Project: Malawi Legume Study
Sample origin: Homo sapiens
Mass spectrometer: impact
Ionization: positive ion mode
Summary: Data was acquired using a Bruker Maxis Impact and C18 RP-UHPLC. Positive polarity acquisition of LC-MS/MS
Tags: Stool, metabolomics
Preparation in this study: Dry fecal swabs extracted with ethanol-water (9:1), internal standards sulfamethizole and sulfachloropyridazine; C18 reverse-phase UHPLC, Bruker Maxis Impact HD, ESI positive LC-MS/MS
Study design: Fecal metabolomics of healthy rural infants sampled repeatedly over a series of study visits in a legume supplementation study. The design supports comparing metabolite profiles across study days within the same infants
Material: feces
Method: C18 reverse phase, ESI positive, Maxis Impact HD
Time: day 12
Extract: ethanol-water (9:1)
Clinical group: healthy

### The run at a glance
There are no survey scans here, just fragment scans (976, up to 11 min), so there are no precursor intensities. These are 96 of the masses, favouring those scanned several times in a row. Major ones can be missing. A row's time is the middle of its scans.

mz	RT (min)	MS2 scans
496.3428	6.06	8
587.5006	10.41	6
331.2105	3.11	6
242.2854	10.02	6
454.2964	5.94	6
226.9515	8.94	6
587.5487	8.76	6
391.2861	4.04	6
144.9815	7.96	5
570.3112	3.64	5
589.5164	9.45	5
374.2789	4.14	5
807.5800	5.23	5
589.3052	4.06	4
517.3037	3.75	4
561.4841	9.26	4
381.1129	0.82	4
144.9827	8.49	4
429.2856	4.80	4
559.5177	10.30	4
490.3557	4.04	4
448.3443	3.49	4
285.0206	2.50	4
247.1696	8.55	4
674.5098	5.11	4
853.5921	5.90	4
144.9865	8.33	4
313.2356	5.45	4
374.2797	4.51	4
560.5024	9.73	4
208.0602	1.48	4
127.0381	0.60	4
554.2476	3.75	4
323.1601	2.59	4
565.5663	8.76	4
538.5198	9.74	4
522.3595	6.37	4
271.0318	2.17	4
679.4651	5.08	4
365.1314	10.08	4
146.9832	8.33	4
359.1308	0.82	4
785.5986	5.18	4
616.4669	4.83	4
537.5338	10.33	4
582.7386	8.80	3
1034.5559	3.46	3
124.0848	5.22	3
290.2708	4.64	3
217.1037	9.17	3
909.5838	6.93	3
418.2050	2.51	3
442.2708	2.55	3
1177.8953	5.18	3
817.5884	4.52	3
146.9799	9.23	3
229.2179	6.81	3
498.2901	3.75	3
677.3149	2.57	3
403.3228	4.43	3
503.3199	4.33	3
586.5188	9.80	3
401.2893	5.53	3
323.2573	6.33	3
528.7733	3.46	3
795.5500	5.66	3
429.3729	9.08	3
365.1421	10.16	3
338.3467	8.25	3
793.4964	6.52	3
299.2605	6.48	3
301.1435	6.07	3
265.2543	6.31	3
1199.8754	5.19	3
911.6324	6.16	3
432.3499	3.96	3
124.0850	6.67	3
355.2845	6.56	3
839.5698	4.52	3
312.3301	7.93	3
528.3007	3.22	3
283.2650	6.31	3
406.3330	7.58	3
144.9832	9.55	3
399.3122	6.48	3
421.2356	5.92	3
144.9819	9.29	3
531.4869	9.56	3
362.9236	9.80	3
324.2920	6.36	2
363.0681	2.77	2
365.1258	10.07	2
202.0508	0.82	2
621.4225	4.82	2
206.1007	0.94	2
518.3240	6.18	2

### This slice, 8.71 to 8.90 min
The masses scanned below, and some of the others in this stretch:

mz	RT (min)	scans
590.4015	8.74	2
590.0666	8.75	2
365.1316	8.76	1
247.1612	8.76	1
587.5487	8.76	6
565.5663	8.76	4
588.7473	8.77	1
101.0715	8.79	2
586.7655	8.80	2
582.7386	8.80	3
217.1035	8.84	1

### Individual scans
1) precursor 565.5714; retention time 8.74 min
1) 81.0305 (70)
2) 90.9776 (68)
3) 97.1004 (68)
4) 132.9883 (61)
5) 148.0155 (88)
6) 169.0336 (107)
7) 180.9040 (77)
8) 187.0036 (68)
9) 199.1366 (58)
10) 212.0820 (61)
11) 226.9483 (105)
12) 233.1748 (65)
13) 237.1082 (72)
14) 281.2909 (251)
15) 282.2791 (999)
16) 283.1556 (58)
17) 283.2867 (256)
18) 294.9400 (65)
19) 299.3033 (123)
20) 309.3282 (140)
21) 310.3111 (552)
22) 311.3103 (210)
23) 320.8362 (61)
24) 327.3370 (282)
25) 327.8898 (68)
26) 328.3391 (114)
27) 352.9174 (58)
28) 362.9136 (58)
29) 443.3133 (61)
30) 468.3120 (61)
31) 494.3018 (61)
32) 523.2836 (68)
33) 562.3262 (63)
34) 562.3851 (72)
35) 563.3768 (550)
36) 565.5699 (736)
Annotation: Tentative composition C36H73N2O2+. A better scan would help confirm this.
Candidates for C36H72N2O2 [M+H]+, with the chance of each: 18% N-[2-(hexadecanoylamino)ethyl]octadecanamide, CCCCCCCCCCCCCCCCCC(=O)NCCNC(=O)CCCCCCCCCCCCCCC | 11% N-[4-(hexadecanoylamino)butyl]hexadecanamide, CCCCCCCCCCCCCCCC(=O)NCCCCNC(=O)CCCCCCCCCCCCCCC | 71% none of these
Annotated peaks: m/z 97.1004 C7H13+ | m/z 282.2791 C18H36NO+ | m/z 309.3282 C20H41N2+ | m/z 310.3111 C20H40NO+ | m/z 327.3370 C20H43N2O+ | m/z 565.5699 C36H73N2O2+ (precursor)

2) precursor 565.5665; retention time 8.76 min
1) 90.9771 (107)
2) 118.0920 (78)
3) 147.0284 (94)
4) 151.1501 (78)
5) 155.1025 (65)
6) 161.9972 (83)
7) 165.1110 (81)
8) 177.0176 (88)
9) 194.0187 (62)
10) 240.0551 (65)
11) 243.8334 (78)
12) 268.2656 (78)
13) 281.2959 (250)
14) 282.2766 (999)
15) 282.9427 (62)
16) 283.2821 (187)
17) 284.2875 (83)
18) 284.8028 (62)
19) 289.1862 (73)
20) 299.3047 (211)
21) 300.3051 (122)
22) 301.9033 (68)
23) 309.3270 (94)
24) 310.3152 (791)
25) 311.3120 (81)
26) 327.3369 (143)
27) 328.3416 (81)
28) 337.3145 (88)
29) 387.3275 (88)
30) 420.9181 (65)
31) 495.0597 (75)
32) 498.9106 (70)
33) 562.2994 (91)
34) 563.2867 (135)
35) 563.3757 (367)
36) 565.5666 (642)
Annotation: Tentative composition C36H73N2O2+.

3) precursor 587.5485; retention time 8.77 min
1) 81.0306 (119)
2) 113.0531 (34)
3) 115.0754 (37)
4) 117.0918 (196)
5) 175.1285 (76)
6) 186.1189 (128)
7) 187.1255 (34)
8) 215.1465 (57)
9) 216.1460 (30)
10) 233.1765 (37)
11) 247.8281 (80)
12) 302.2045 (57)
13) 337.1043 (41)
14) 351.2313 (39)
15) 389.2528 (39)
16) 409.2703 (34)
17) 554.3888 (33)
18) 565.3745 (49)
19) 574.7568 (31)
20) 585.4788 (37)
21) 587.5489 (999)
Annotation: Tentative composition C36H72N2NaO2+. This ion alone may not settle the call.

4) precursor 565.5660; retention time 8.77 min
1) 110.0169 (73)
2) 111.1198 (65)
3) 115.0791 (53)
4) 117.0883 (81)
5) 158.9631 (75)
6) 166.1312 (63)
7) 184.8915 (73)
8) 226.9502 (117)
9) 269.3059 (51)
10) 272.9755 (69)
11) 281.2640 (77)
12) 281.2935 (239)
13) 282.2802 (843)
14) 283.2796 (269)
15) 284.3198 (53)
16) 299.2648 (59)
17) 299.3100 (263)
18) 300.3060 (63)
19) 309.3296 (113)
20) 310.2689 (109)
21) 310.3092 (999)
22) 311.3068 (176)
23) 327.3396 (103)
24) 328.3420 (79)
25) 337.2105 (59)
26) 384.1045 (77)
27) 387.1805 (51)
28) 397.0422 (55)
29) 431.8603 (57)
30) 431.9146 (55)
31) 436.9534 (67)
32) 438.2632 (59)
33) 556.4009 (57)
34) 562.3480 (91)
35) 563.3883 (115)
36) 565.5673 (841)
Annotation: Tentative composition C36H73N2O2+.
Candidates for C36H72N2O2 [M+H]+, with the chance of each: 39% N-[2-(hexadecanoylamino)ethyl]octadecanamide, CCCCCCCCCCCCCCCCCC(=O)NCCNC(=O)CCCCCCCCCCCCCCC | 4% N-[4-(hexadecanoylamino)butyl]hexadecanamide, CCCCCCCCCCCCCCCC(=O)NCCCCNC(=O)CCCCCCCCCCCCCCC | 57% none of these
Annotated peaks: m/z 281.2935 C18H37N2+ | m/z 282.2802 C18H36NO+ | m/z 310.3092 C20H40NO+ | m/z 311.3068 C19H39N2O+ | m/z 327.3396 C20H43N2O+ | m/z 565.5673 C36H73N2O2+ (precursor)

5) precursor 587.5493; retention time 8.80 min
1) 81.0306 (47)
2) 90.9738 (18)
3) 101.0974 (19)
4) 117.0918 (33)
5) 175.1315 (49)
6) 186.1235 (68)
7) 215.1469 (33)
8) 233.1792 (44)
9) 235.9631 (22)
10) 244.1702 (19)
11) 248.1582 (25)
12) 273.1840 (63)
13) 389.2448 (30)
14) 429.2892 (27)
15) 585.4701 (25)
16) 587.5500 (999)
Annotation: The ion is C36H72N2NaO2+. This ion alone may not settle the call.

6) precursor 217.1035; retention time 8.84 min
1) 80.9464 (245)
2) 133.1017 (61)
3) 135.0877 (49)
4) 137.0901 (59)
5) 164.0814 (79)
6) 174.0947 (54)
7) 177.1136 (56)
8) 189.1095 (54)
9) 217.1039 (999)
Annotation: Likely inorganic or metal-containing ion. A better scan would help confirm this.

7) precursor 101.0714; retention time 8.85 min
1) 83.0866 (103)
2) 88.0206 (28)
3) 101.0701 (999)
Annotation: The ion is C4H9N2O+. A better scan would help confirm this.

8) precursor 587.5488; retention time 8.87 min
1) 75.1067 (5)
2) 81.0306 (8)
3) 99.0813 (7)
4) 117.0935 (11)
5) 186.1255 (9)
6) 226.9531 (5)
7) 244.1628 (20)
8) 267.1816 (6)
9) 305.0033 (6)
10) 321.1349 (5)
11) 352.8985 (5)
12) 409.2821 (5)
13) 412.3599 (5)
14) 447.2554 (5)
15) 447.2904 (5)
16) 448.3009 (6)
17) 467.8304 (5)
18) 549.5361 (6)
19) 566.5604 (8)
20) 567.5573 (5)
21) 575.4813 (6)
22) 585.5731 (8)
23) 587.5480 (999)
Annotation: Tentative composition C36H72N2NaO2+. This ion alone may not settle the call.

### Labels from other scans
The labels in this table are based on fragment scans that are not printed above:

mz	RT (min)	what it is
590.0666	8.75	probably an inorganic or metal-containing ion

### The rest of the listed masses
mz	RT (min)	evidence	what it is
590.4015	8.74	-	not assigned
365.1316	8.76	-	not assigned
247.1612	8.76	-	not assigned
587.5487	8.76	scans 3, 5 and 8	tentatively C36H72N2NaO2+
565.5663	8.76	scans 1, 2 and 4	tentatively C36H73N2O2+
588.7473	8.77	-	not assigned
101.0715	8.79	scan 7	probably C4H9N2O+
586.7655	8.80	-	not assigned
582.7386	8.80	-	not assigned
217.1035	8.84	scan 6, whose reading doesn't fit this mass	not assigned